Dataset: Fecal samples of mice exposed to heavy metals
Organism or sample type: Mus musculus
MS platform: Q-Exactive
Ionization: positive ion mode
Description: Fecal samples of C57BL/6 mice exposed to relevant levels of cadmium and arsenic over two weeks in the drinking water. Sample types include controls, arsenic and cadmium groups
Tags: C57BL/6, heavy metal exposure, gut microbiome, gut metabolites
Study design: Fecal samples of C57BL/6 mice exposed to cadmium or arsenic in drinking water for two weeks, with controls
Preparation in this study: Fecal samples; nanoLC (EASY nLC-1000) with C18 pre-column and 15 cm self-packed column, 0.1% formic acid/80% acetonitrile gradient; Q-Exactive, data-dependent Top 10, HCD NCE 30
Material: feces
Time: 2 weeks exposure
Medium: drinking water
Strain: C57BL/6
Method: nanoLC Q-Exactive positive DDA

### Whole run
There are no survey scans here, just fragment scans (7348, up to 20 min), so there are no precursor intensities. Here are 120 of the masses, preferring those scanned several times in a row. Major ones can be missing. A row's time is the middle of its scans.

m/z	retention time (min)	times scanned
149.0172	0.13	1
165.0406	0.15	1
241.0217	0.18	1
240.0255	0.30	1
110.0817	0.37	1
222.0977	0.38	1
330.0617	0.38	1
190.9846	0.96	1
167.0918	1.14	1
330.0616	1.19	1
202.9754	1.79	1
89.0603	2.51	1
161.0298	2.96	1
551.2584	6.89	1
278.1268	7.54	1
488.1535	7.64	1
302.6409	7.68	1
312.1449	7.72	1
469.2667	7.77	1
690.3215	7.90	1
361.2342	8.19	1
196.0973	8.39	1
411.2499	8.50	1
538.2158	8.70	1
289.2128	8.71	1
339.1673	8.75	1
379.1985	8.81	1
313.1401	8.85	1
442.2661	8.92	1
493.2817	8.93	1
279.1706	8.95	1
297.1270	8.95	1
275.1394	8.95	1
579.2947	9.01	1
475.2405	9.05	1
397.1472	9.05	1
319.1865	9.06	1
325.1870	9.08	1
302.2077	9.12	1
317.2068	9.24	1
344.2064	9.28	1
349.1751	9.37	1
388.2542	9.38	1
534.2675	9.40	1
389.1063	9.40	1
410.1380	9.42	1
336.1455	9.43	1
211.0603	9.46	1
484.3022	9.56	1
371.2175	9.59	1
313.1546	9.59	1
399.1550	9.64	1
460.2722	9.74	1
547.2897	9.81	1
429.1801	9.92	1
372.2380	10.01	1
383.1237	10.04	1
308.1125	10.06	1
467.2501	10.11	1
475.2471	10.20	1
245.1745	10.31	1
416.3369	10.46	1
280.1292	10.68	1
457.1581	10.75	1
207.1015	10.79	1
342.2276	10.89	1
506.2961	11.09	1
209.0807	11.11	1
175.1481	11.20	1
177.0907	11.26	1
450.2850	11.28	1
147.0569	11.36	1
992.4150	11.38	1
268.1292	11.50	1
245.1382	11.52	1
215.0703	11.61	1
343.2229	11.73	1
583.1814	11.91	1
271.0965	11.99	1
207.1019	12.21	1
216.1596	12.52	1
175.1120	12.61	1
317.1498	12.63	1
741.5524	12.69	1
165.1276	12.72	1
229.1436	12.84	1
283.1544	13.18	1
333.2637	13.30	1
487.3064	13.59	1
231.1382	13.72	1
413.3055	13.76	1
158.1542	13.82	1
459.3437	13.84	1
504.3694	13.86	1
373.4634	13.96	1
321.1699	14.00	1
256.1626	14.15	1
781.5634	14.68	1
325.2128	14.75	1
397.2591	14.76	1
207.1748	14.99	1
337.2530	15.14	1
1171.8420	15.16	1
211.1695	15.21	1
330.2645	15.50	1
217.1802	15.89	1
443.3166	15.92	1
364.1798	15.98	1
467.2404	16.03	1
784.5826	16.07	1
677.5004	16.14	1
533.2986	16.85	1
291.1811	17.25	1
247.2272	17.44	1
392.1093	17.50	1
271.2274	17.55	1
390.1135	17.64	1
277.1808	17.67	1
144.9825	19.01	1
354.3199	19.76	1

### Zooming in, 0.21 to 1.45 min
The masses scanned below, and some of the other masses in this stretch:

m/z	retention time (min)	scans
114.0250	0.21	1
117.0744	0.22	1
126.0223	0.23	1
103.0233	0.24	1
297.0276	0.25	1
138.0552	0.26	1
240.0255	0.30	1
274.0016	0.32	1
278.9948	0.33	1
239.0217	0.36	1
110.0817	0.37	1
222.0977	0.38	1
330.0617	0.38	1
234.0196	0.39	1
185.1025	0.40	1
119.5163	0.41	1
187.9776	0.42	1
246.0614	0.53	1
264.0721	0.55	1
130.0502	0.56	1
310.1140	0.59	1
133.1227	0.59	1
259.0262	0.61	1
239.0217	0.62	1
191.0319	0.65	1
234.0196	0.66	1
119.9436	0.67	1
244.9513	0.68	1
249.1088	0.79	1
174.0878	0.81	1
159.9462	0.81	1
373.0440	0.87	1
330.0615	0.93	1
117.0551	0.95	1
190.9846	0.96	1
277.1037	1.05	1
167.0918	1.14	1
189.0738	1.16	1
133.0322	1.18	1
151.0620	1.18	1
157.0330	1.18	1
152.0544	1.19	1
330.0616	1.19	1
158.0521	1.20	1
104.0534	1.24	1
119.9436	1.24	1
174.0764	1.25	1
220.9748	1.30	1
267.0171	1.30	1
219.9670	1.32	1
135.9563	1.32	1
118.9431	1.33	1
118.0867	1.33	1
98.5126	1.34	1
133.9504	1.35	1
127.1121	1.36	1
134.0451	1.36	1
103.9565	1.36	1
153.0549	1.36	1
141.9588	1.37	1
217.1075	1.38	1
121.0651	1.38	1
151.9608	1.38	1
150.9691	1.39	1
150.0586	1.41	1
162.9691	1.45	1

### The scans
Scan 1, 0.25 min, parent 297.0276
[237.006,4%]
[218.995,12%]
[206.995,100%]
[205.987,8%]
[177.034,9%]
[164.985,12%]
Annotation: Mass differences fit C5H8O4 to 164.985. Tentative formulas, best first: C11H10N2O6P+, score 0.66; C12H10ClN2O5+, score 0.12. If right, neutral C11H9N2O6P, [M+H]+. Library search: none.

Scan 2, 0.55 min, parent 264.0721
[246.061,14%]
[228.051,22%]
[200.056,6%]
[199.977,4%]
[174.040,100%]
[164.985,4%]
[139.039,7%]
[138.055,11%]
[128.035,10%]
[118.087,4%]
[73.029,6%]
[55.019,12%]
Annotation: Ion formula probably C9H14NO8+.
Peaks:
  246.061 C9H12NO7+ loss of H2O
  228.051 C9H10NO6+ loss of 2 H2O
  200.056 C8H10NO5+ loss of CH2O2 + H2O
  174.040 C6H8NO5+ loss of C3H6O3
  139.039 C7H7O3+
  138.055 C7H8NO2+
  128.035 C5H6NO3+
  118.087 C5H12NO2+
  73.029 C3H5O2+
  55.019 C3H3O+

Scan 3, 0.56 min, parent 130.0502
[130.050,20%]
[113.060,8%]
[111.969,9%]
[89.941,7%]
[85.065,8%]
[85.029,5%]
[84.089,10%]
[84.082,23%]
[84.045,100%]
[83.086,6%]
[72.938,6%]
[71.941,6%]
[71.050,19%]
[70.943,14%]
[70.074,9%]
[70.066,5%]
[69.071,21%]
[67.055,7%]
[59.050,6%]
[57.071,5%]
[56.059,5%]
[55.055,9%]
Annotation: Composition C5H8NO3+; not identified further.
Peaks:
  130.050 precursor
  85.029 C4H5O2+ loss of CH3NO
  84.045 C4H6NO+ loss of CH2O2
  71.050 C4H7O+ loss of CHNO2
  59.050 C3H7O+ loss of C2HNO2
  55.055 C4H7+ loss of CHNO3
Structure candidates, most likely first:
  0.23 Pyroglutamic acid, O=C1CCC(C(=O)O)N1 as [M+H]+
  0.16 glutamic acid, NC(CCC(=O)O)C(=O)O as [M+H-H2O]+
  0.06 4-hydroxy-2,3-dihydro-1H-pyrrole-2-carboxylic acid, O=C(O)C1CC(O)=CN1 as [M+H]+
  0.55 something else

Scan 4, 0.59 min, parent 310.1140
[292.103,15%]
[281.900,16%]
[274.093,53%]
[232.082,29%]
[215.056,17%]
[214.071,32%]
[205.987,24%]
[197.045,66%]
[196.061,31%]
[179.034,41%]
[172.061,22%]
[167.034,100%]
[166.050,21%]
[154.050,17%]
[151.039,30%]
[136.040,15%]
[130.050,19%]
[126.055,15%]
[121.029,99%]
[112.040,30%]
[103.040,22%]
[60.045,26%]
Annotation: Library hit: N-acetylneuraminate; C11H19NO9; [M+H]+; CC(O)=NC1C(O)CC(O)(C(=O)O)OC1C(O)C(O)CO. The spectrum does not separate it from Aceneuramic acid (CC(=O)NC(C(O)CC(=O)C(=O)O)C(O)C(O)C(O)CO). (Organooxygen compounds).
Peaks:
  292.103 C11H18NO8+ loss of H2O
  274.093 C11H16NO7+ loss of 2 H2O
  232.082 C9H14NO6+ loss of C2H6O3
  215.056 C9H11O6+
  214.071 C9H12NO5+
  197.045 C9H9O5+
  196.061 C9H10NO4+
  179.034 C9H7O4+
  172.061 C7H10NO4+
  167.034 C8H7O4+
  166.050 C8H8NO3+
  154.050 C7H8NO3+
  151.039 C8H7O3+
  136.040 C7H6NO2+
  130.050 C5H8NO3+
  126.055 C6H8NO2+
  121.029 C7H5O2+
  112.040 C5H6NO2+
  103.040 C4H7O3+
  60.045 C2H6NO+

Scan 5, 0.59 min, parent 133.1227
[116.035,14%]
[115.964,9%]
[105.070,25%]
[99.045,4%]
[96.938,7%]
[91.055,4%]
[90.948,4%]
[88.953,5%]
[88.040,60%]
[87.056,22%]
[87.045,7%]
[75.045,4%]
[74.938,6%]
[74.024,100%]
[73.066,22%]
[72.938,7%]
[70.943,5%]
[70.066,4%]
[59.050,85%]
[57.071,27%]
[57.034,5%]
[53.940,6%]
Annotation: Ion C7H17O2+, likely [M+H]+ of C7H16O2; structure open. Some main peaks are unassigned, so the spectrum may be mixed.

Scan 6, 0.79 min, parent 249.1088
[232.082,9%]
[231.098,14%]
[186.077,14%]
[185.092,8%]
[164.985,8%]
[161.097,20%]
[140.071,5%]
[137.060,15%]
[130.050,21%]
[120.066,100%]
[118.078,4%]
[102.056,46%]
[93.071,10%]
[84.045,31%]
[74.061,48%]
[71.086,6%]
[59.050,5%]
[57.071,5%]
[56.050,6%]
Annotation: [M+H]+ of C9H16N2O6, probably gamma-glutamylthreonine, CC(O)C(NC(=O)CCC(N)C(=O)O)C(=O)O. Class: Carboxylic acids and derivatives.
Peaks:
  232.082 C9H14NO6+ loss of NH3
  231.098 C9H15N2O5+ loss of H2O
  186.077 C8H12NO4+ loss of CH5NO2
  185.092 C8H13N2O3+ loss of CH2O2 + H2O
  140.071 C7H10NO2+
  137.060 C8H9O2+
  130.050 C5H8NO3+
  120.066 C4H10NO3+
  102.056 C4H8NO2+
  93.071 C7H9+
  84.045 C4H6NO+
  74.061 C3H8NO+
  71.086 C5H11+
  59.050 C3H7O+
  57.071 C4H9+
  56.050 C3H6N+
Structure candidates for C9H16N2O6 [M+H]+, most likely first:
  0.75 gamma-glutamylthreonine, CC(O)C(NC(=O)CCC(N)C(=O)O)C(=O)O
  0.25 something else

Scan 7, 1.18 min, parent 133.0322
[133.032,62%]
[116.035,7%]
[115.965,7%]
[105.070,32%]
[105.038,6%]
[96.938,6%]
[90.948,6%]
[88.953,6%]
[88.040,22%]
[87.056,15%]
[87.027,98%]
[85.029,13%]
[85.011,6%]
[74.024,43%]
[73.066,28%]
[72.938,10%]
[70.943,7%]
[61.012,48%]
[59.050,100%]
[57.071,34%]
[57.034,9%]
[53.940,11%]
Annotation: Composition C5H9O2S+; not identified further. This ion alone may not settle the call.
Peaks:
  133.032 precursor
  105.038 C4H9OS+ loss of CO
  87.027 C4H7S+ loss of CH2O2
  85.029 C4H5O2+ loss of CH4S
  85.011 C4H5S+ loss of CH4O2
  73.066 C4H9O+ loss of COS
  61.012 C2H5S+ loss of C3H4O2
  59.050 C3H7O+ loss of C2H2OS
  57.071 C4H9+ loss of CO2S
  57.034 C3H5O+ loss of C2H4OS

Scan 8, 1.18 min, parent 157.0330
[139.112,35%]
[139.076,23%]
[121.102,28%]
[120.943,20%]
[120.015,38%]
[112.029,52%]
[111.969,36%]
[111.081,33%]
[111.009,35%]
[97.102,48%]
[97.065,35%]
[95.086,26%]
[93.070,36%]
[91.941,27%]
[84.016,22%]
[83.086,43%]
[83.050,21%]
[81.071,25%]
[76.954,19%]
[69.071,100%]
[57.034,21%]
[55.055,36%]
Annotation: Fragments with one fitting formula: 97.065 C6H9O+, 93.070 C7H9+, 83.050 C5H7O+, 81.071 C6H9+, 69.071 C5H9+, 57.034 C3H5O+, 55.055 C4H7+. No formula scored well. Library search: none.

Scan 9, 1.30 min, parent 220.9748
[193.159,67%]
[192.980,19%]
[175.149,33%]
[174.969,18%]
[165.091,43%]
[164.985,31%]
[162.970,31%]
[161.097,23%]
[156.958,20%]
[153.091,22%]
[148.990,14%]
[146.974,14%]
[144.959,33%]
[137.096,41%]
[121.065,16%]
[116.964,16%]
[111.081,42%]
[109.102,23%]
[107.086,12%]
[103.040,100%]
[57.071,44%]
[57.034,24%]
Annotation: Mass differences fit CO to 192.980, CH2O2 to 174.969, CH2O2 + H2O to 156.958, C2H2O3 to 146.974. No formula scored well. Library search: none.

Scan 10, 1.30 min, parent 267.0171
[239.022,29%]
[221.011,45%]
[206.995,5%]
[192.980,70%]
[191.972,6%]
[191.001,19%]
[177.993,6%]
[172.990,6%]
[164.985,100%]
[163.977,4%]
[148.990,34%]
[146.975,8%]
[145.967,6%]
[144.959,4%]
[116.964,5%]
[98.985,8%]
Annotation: Probably not a sample metabolite as such: iron adduct ion, FeC7H15O7+.

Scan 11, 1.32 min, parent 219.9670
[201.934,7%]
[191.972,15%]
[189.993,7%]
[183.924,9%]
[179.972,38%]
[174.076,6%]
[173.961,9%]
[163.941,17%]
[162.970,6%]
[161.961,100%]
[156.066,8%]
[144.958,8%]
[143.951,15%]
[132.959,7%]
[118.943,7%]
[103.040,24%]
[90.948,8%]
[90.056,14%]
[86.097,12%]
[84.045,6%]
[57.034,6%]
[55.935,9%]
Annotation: Likely inorganic or metal-containing ion.

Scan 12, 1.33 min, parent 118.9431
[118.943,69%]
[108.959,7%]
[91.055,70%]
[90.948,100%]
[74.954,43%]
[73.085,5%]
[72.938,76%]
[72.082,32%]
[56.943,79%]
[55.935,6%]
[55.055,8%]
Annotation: Probably not a sample metabolite as such: iron adduct ion, FeCH3O3+.

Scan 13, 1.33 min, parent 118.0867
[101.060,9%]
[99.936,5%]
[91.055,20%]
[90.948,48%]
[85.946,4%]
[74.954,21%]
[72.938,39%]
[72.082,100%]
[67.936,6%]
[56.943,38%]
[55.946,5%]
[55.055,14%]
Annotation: Composition C5H12NO2+; not identified further. Some main peaks are unassigned, so the spectrum may be mixed.

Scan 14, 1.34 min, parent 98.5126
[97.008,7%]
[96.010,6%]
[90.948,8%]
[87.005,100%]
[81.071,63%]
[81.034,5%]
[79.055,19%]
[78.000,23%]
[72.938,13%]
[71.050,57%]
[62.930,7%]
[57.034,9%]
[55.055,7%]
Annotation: No formula scored well. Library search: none.

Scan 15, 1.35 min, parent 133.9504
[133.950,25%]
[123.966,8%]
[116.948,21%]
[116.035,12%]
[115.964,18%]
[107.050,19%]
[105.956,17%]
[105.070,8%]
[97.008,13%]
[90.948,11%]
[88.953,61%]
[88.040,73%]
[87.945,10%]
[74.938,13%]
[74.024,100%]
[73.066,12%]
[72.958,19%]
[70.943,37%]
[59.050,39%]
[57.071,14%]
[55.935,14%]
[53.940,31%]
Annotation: Mass differences fit CO to 105.956, CH2O2 to 87.945. No formula scored well. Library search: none.

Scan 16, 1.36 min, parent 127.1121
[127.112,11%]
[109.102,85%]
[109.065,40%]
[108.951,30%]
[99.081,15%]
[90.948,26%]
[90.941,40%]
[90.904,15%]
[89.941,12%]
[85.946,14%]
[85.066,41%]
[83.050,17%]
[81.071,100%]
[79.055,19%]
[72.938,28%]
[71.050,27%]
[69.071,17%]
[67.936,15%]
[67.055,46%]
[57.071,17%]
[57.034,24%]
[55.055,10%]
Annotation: Ion C8H15O+, likely [M+H]+ of C8H14O; structure open.
Peaks:
  127.112 precursor
  109.102 C8H13+ loss of H2O
  99.081 C6H11O+ loss of C2H4
  85.066 C5H9O+ loss of C3H6
  83.050 C5H7O+ loss of C3H8
  81.071 C6H9+ loss of C2H6O
  79.055 C6H7+
  71.050 C4H7O+ loss of C4H8
  69.071 C5H9+ loss of C3H6O
  67.055 C5H7+ loss of C3H8O
  57.071 C4H9+ loss of C4H6O
  57.034 C3H5O+ loss of C5H10
  55.055 C4H7+ loss of C4H8O

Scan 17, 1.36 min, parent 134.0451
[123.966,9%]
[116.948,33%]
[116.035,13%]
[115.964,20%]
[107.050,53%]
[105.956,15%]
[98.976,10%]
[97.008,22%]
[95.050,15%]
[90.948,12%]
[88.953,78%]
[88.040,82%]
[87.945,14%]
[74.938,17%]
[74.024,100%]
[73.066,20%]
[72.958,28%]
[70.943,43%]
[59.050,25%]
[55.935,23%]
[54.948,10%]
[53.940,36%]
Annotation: [M+H]+ of C4H7NO4, probably Aspartic acid, NC(CC(=O)O)C(=O)O. Some main peaks are unassigned, so the spectrum may be mixed.

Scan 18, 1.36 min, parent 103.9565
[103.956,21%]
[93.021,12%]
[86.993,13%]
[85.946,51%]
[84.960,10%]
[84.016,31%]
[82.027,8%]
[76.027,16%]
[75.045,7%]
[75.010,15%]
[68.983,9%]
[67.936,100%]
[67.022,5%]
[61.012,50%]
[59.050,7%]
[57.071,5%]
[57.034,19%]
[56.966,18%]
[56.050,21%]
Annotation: Probably not a sample metabolite as such: chromium adduct ion, CrH4O3+.

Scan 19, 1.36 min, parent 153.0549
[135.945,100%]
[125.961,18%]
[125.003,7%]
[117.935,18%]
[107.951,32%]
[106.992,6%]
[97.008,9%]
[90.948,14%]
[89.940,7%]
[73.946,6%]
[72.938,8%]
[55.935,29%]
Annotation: Composition C8H9O3+; not identified further. This ion alone may not settle the call. Some main peaks are unassigned, so the spectrum may be mixed.

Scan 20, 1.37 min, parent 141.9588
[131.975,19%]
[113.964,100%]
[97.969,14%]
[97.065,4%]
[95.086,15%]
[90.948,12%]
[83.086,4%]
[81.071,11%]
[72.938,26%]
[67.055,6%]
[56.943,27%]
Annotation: Probably not a sample metabolite as such: iron adduct ion, FeC3H4NO2+.

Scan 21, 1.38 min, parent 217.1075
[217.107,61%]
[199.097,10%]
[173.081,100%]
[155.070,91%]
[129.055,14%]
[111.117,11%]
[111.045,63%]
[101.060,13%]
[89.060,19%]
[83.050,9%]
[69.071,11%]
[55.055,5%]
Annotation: Tentatively Lactone G (AA-DEG), O=C1CCCCC(=O)OCCOCCO1 (C10H16O5, [M+H]+).
Peaks:
  217.107 precursor
  199.097 C10H15O4+ loss of H2O
  173.081 C8H13O4+ loss of C2H4O
  155.070 C8H11O3+ loss of C2H6O2
  129.055 C6H9O3+ loss of C4H8O2
  111.117 C8H15+
  111.045 C6H7O2+
  101.060 C5H9O2+
  89.060 C4H9O2+
  83.050 C5H7O+
  69.071 C5H9+
  55.055 C4H7+
Structure candidates, most likely first:
  0.66 Lactone G (AA-DEG), O=C1CCCCC(=O)OCCOCCO1 as [M+H]+
  0.07 bis(2-hydroxyethyl) hexanedioate, O=C(CCCCC(=O)OCCO)OCCO as [M+H-H2O]+
  0.06 6-[2-(2-hydroxyethoxy)ethoxy]-6-oxohexanoic acid, O=C(O)CCCCC(=O)OCCOCCO as [M+H-H2O]+
  0.21 something else

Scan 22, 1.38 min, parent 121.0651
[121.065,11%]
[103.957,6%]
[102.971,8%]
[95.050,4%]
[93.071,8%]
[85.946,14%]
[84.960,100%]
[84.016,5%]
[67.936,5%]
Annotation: Composition C8H9O+; not identified further. May be an in-source fragment. Some main peaks are unassigned, so the spectrum may be mixed.

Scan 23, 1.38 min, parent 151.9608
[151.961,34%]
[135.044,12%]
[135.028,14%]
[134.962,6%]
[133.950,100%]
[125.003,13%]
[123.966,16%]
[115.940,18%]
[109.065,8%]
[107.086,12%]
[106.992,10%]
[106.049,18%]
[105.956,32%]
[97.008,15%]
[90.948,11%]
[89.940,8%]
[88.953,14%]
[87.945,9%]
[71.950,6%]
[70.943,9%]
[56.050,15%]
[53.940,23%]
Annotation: Mass differences fit H2O to 133.950, CO to 123.966, 2 H2O to 115.940, CH2O2 to 105.956. No formula scored well. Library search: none.

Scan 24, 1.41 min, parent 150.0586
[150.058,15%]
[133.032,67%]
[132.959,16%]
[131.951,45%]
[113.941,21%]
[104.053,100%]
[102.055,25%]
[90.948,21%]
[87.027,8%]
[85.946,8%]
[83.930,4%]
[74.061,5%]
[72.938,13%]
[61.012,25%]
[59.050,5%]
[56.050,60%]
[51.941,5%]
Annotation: C5H11NO2S, [M+H]+: Methionine or an isomer (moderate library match). CSCCC(N)C(=O)O. Compound class: Organic acids and derivatives / Carboxylic acids and derivatives.
Peaks:
  150.058 precursor
  133.032 C5H9O2S+ loss of NH3
  104.053 C4H10NS+ loss of CH2O2
  102.055 C4H8NO2+ loss of CH4S
  87.027 C4H7S+ loss of CH5NO2
  74.061 C3H8NO+ loss of C2H4OS
  61.012 C2H5S+ loss of C3H7NO2
  56.050 C3H6N+ loss of C2H6O2S

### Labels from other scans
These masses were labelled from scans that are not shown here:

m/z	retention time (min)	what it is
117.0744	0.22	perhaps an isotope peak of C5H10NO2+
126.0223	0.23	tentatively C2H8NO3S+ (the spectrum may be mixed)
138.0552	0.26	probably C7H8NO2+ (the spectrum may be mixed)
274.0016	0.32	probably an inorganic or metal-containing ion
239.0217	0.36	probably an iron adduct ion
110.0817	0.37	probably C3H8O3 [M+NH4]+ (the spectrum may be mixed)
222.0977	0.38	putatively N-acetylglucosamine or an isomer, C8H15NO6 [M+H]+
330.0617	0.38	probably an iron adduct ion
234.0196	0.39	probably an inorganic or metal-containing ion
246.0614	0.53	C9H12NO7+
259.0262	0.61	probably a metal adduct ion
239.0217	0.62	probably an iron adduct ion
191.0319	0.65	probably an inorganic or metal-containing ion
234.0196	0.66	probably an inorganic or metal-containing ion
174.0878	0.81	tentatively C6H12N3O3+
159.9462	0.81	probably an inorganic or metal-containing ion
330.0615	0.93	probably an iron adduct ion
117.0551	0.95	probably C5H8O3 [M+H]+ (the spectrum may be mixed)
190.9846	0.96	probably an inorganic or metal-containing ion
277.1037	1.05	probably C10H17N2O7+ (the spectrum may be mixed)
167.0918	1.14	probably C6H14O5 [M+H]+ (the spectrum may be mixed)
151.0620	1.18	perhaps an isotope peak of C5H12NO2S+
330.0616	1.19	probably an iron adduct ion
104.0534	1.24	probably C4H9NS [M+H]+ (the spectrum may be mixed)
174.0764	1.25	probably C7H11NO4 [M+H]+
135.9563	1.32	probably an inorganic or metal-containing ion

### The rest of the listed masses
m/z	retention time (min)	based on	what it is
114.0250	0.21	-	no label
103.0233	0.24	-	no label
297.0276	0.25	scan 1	no label
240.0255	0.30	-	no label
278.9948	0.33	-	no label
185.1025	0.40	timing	probably [2M+H]+ of the molecule that gives 110.0817 (C3H8O3)
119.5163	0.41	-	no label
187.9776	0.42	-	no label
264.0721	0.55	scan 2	tentatively C9H14NO8+
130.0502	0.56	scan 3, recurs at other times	C5H8NO3+ (perhaps background, or a peak's tail)
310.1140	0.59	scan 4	putatively N-acetylneuraminate or an isomer, C11H19NO9 [M+H]+
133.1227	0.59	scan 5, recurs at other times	probably C7H16O2 [M+H]+ (the spectrum may be mixed) (perhaps background, or a peak's tail)
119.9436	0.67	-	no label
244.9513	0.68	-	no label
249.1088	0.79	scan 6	likely gamma-glutamylthreonine, C9H16N2O6 [M+H]+
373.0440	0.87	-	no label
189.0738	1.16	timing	probably [M+Na]+ of the molecule that gives 167.0918 (C6H14O5)
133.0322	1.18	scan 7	probably C5H9O2S+
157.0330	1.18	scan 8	no label
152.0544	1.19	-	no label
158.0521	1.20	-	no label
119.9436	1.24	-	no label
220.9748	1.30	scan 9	no label
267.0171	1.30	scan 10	probably an iron adduct ion
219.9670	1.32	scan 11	probably an inorganic or metal-containing ion
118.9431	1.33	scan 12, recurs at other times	probably an iron adduct ion (perhaps background, or a peak's tail)
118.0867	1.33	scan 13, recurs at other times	probably C5H12NO2+ (the spectrum may be mixed) (perhaps background, or a peak's tail)
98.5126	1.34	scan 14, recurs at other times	no label (perhaps background, or a peak's tail)
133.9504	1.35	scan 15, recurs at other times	no label (perhaps background, or a peak's tail)
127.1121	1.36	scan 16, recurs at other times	probably C8H14O [M+H]+ (perhaps background, or a peak's tail)
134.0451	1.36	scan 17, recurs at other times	likely Aspartic acid, C4H7NO4 [M+H]+ (the spectrum may be mixed) (perhaps background, or a peak's tail)
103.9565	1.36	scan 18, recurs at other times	probably a chromium adduct ion (perhaps background, or a peak's tail)
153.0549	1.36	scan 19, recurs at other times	probably C8H9O3+ (the spectrum may be mixed) (perhaps background, or a peak's tail)
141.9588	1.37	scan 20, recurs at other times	probably an iron adduct ion (perhaps background, or a peak's tail)
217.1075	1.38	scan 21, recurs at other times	tentatively Lactone G (AA-DEG), C10H16O5 [M+H]+, usually a lab contaminant (perhaps background, or a peak's tail)
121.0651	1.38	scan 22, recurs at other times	probably C8H9O+ (the spectrum may be mixed) (perhaps background, or a peak's tail)
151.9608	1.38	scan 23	no label
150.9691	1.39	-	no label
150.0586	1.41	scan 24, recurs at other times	tentatively Methionine or an isomer, C5H11NO2S [M+H]+ (perhaps background, or a peak's tail)
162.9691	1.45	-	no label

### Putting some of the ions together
- At 0.37 min, 2 masses probably come from one molecule, C3H8O3: 110.0817 [M+NH4]+ and 185.1025 [2M+H]+.
- At 1.14 min, 2 masses probably come from one molecule, C6H14O5: 167.0918 [M+H]+ and 189.0738 [M+Na]+.